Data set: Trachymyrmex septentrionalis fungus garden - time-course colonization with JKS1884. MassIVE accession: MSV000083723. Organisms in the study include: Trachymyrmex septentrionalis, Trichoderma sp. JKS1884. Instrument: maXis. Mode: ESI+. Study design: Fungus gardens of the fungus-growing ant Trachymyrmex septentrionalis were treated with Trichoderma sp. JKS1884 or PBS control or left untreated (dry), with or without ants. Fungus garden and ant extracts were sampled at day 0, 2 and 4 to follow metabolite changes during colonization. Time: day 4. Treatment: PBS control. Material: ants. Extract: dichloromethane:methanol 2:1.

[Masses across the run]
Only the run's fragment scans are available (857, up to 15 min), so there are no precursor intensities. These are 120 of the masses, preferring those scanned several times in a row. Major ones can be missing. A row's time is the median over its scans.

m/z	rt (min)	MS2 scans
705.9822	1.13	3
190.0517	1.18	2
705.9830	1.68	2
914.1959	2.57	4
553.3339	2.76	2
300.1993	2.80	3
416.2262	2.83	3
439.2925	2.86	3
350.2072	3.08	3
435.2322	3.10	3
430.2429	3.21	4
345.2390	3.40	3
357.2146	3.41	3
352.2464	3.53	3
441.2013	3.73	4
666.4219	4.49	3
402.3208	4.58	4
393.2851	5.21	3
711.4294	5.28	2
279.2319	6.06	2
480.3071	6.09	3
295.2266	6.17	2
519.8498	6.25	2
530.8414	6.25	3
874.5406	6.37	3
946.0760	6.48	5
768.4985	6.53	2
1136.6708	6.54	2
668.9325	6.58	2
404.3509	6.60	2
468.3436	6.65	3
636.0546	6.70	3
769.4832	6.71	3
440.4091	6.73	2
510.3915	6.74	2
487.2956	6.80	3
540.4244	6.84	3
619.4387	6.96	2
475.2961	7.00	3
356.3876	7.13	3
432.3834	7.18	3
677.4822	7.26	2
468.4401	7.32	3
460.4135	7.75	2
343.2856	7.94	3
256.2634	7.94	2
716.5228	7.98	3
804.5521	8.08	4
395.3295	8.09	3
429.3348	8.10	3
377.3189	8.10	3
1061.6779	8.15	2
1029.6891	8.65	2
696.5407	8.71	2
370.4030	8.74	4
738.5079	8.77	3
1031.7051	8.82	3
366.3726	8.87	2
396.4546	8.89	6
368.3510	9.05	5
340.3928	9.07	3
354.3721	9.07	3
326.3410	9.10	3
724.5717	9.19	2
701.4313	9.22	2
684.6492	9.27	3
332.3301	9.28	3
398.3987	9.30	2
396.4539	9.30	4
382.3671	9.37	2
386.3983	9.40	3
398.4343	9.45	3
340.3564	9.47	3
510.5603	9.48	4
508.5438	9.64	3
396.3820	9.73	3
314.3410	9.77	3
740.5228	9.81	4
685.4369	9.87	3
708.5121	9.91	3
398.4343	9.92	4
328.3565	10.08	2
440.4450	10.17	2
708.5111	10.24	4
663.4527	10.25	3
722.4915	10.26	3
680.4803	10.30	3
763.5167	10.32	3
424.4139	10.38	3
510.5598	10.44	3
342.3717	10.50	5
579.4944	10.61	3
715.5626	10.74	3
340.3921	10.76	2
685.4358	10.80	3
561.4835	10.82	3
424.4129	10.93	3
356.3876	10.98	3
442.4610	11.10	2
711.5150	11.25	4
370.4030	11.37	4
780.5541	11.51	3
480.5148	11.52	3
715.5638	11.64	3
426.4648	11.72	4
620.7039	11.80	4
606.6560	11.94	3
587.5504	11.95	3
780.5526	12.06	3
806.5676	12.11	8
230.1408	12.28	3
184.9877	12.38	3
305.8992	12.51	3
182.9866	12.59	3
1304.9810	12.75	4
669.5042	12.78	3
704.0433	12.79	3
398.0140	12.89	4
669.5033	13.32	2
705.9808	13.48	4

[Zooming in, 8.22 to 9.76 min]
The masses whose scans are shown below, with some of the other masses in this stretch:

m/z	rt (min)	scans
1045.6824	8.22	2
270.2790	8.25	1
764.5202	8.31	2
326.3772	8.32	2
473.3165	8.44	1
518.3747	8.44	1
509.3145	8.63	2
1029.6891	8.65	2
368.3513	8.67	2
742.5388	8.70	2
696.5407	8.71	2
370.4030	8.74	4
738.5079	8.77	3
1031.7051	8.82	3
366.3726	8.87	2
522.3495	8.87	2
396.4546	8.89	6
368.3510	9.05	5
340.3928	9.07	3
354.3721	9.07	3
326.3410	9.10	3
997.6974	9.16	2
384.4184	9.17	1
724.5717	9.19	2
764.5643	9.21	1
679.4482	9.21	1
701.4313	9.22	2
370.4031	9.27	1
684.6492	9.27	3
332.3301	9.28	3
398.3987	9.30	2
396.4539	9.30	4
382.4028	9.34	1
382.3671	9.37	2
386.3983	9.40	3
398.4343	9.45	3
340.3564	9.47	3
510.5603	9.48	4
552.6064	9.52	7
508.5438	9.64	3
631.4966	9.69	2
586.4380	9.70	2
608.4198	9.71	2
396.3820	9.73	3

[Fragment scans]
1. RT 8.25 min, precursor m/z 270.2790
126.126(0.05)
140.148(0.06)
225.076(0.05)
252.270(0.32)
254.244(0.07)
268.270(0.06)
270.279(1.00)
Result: Ion formula C17H36NO+; adduct and structure open.
Assigned peaks:
- m/z 252.270 C17H34N+ loss of H2O
- m/z 270.279 C17H36NO+ precursor

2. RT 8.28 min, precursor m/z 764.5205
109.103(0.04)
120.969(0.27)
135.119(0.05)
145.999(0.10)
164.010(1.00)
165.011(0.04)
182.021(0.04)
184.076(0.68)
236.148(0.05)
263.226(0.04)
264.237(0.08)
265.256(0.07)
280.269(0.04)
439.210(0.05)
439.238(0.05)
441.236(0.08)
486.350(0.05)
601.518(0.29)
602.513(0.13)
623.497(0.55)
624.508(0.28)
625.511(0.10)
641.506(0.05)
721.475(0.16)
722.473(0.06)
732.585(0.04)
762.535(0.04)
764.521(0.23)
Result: Ion formula C41H76NNaO8P+; adduct and structure open. Class: Glycerophospholipids.
Assigned peaks:
- m/z 120.969 C2H2O4P+
- m/z 145.999 C2H6NNaO3P+
- m/z 164.010 C2H8NNaO4P+
- m/z 184.076 C12H10NO+
- m/z 624.508 C35H72NNaO4P+ loss of C6H4O4
- m/z 722.473 C38H70NNaO8P+ loss of C3H6
- m/z 764.521 C41H76NNaO8P+ precursor

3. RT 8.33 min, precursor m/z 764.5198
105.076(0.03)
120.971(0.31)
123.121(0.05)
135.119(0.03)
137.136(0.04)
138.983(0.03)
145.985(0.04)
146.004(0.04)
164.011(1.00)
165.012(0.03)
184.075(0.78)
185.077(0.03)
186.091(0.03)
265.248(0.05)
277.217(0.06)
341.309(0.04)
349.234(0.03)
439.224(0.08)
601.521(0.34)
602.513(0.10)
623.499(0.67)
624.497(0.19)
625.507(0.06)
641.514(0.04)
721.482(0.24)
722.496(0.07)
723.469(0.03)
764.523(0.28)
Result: Ion formula C41H76NNaO8P+; adduct and structure open. Class: Glycerophospholipids.
Assigned peaks:
- m/z 721.482 C39H71NaO8P+ loss of C2H5N
- m/z 764.523 C41H76NNaO8P+ precursor

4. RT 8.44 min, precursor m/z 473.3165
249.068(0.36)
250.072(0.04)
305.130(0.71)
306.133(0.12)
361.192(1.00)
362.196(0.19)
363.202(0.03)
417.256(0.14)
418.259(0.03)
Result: C29H46O3P+; most likely C29H45O3P as [M+H]+. No structure assigned.
Ranked candidates for C29H45O3P [M+H]+:
- CC(C)(C)c1ccc(OP(C)(=O)Oc2ccc(C(C)(C)C)cc2C(C)(C)C)c(C(C)(C)C)c1, p=25%
- bis(2,4-ditert-butylphenyl) methyl phosphite, COP(Oc1ccc(C(C)(C)C)cc1C(C)(C)C)Oc1ccc(C(C)(C)C)cc1C(C)(C)C, p=14%
- Cc1cc(C(C)(C)C)c(OP(O)Oc2ccc(C(C)(C)C)cc2C(C)(C)C)c(C(C)(C)C)c1, p=11%
- none of these, p=50%
Assigned peaks:
- m/z 249.068 C13H14O3P+
- m/z 305.130 C17H22O3P+ loss of C12H24
- m/z 361.192 C21H30O3P+ loss of C8H16
- m/z 417.256 C25H38O3P+ loss of C4H8

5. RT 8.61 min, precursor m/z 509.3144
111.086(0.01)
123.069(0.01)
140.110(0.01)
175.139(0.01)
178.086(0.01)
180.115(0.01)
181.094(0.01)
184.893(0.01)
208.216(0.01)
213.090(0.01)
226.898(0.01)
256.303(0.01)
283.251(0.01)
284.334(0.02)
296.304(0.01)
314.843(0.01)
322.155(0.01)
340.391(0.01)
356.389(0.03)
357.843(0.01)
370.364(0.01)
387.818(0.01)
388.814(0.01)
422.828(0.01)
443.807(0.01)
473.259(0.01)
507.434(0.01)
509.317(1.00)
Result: Ion formula C30H47NaO3P+; adduct and structure open. This ion alone may not settle the call.

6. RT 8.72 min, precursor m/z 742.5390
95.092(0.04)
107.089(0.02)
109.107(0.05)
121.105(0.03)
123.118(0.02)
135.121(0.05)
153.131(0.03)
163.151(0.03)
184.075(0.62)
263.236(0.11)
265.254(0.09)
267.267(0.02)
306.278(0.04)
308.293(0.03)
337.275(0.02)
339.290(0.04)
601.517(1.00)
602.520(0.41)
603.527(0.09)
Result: Ion formula C41H77NO8P+; adduct and structure open.
Assigned peaks:
- m/z 184.075 C5H15NO4P+
- m/z 265.254 C18H33O+

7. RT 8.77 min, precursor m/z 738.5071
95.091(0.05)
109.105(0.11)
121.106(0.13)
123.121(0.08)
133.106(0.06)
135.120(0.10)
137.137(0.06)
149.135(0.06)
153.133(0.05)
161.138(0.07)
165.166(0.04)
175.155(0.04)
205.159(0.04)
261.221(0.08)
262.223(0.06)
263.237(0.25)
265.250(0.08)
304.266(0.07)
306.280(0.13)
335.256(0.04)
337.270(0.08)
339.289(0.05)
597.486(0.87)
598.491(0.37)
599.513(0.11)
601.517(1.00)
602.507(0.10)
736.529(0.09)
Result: PE 36:5, C41H72NO8P, [M+H]+; phosphatidylethanolamine by its class-specific fragments.
Assigned peaks:
- m/z 205.159 C14H21O+
- m/z 261.221 C18H29O+
- m/z 263.237 C18H31O+
- m/z 304.266 C20H34NO+
- m/z 306.280 C20H36NO+
- m/z 339.289 C21H39O3+

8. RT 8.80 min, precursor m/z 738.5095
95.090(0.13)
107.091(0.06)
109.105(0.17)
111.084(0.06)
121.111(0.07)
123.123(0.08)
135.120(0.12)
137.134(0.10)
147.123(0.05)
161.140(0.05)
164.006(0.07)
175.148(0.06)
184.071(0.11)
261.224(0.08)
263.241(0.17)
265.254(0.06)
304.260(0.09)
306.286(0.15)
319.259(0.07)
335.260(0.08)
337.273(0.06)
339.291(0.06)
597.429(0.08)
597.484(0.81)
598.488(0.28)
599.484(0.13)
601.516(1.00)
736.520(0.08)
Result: Ion formula C41H73NO8P+; adduct and structure open.
Assigned peaks:
- m/z 137.134 C10H17+
- m/z 261.224 C18H29O+
- m/z 265.254 C18H33O+
- m/z 335.260 C21H35O3+
- m/z 339.291 C21H39O3+
- m/z 597.429 C34H62O6P+ loss of C7H11NO2
- m/z 599.484 C35H68O5P+ loss of C6H5NO3

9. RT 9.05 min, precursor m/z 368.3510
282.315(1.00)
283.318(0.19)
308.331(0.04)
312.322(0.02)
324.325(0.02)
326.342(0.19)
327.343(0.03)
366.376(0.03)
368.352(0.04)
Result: Ion formula C23H46NO2+; adduct and structure open.
Assigned peaks:
- m/z 282.315 C19H40N+ loss of C4H6O2
- m/z 308.331 C21H42N+ loss of C2H4O2
- m/z 326.342 C21H44NO+ loss of C2H2O
- m/z 368.352 C23H46NO2+ precursor

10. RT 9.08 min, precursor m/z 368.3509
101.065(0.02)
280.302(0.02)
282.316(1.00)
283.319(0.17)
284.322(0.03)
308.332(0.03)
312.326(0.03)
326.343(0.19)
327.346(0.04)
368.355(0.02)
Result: Ion formula C23H46NO2+; adduct and structure open.
Assigned peaks:
- m/z 282.316 C19H40N+ loss of C4H6O2
- m/z 326.343 C21H44NO+ loss of C2H2O
- m/z 368.355 C23H46NO2+ precursor

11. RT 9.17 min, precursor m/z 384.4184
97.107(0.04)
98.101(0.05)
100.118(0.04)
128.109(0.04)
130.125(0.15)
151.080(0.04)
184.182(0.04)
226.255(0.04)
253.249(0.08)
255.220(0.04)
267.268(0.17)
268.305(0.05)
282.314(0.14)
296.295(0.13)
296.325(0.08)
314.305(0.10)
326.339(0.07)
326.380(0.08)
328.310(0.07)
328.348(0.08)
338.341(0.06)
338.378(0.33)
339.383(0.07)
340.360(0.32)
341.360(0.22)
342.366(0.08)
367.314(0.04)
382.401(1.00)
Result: Best ion formula, uncertain: C25H54NO+. This scan alone may not settle the call.

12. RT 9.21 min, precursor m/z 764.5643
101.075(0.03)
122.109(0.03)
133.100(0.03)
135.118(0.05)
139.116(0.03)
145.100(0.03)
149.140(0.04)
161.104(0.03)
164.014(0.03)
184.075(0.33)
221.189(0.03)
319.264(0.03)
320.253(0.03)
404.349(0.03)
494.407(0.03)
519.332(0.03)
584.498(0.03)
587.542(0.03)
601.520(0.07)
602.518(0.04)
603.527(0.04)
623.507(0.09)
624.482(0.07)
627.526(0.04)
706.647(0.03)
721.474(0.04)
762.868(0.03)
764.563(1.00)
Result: Neutral losses: C6H10O5 to 602.518. Small ions: 149.140 C5H17N4O+, 135.118 C10H15+.

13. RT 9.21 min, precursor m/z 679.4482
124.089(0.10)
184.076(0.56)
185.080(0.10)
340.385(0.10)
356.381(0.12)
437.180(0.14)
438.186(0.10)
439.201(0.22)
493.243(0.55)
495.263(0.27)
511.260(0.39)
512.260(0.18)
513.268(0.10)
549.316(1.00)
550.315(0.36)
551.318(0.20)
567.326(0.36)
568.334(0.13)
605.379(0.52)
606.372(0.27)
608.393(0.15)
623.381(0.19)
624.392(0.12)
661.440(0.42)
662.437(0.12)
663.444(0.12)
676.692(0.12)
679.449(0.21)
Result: Tentative formulas, best first: C44H59N2O4+, score 0.10. Neutral losses: H2O to 661.440.

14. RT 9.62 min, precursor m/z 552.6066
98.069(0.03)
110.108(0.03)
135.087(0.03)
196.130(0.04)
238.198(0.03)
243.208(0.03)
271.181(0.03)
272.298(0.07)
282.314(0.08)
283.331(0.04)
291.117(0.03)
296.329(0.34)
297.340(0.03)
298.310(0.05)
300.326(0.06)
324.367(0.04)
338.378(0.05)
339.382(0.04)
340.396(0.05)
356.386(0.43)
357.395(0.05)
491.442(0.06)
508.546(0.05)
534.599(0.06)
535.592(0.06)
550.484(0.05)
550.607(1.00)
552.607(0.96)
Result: Best ion formula, uncertain: C37H78NO+. This scan alone may not settle the call.

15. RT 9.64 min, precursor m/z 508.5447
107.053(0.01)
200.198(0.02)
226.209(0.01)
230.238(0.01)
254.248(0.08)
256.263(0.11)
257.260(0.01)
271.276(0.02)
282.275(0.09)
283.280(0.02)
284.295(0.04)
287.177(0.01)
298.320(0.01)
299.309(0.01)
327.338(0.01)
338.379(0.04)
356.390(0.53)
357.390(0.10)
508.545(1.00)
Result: Best ion formula, uncertain: C34H70NO+.
Assigned peaks:
- m/z 254.248 C16H32NO+
- m/z 256.263 C16H34NO+
- m/z 284.295 C18H38NO+
- m/z 338.379 C23H48N+ loss of C11H22O
- m/z 356.390 C23H50NO+ loss of C11H20
- m/z 508.545 C34H70NO+ precursor

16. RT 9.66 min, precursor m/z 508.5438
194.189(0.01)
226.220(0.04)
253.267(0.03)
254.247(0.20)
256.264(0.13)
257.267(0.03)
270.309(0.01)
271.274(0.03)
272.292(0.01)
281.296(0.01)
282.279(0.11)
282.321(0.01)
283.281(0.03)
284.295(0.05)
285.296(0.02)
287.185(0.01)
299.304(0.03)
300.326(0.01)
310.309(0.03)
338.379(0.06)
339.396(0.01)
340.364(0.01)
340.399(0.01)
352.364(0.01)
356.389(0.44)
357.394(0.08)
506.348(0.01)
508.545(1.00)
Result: Best ion formula, uncertain: C34H70NO+.
Assigned peaks:
- m/z 256.264 C16H34NO+
- m/z 282.279 C18H36NO+
- m/z 284.295 C18H38NO+
- m/z 338.379 C23H48N+ loss of C11H22O
- m/z 356.389 C23H50NO+ loss of C11H20
- m/z 508.545 C34H70NO+ precursor

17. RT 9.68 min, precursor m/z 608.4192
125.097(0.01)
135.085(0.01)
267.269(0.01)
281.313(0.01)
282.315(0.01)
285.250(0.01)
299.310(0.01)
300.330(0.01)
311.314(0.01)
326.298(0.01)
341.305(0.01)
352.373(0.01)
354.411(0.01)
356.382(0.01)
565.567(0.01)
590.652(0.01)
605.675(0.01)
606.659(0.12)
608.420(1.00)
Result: Best ion formula, uncertain: C36H60NNaO3P+. This ion alone may not settle the call.

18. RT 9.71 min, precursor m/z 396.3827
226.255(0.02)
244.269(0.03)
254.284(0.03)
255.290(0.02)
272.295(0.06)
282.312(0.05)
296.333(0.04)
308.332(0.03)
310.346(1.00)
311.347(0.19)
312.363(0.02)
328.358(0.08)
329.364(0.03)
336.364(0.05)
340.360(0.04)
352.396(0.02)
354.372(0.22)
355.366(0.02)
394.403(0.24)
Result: Best ion formula, uncertain: C25H50NO2+. This scan alone may not settle the call.

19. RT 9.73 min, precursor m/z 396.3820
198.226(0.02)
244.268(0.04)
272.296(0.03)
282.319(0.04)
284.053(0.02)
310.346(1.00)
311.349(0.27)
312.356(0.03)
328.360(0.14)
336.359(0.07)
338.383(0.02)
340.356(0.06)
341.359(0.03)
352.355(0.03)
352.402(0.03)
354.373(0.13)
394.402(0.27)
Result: Best ion formula, uncertain: C25H50NO2+. This scan alone may not settle the call.

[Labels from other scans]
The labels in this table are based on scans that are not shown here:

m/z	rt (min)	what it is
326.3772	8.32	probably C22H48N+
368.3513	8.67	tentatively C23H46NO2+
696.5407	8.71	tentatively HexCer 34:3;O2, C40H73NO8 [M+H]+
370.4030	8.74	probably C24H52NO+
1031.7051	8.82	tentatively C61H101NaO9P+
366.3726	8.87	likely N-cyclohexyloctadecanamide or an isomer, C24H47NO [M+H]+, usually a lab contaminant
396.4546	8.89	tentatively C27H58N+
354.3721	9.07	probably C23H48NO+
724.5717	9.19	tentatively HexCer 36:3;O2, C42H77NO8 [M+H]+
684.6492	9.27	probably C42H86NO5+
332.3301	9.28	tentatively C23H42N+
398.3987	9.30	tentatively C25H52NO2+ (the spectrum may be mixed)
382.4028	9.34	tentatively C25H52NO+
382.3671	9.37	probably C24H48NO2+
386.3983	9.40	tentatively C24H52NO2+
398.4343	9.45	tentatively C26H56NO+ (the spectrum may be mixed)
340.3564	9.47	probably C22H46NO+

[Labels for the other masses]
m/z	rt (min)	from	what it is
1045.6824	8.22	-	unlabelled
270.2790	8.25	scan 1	C17H36NO+
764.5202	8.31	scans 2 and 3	C41H76NNaO8P+
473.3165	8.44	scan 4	probably C29H45O3P [M+H]+
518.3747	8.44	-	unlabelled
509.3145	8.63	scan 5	probably C30H47NaO3P+
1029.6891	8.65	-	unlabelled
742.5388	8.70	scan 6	C41H77NO8P+
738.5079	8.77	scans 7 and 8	PE 36:5, C41H72NO8P [M+H]+
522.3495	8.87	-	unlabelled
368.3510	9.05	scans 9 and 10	C23H46NO2+
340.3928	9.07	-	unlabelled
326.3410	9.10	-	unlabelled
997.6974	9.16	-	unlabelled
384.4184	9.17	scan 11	tentatively C25H54NO+
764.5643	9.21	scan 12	unlabelled
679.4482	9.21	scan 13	unlabelled
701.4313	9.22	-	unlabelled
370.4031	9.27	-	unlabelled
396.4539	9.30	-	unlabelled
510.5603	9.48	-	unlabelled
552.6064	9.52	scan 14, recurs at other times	tentatively C37H78NO+ (perhaps background, or a peak's tail)
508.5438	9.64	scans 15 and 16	tentatively C34H70NO+
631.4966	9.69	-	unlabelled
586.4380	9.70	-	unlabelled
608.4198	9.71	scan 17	tentatively C36H60NNaO3P+
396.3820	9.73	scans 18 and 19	tentatively C25H50NO2+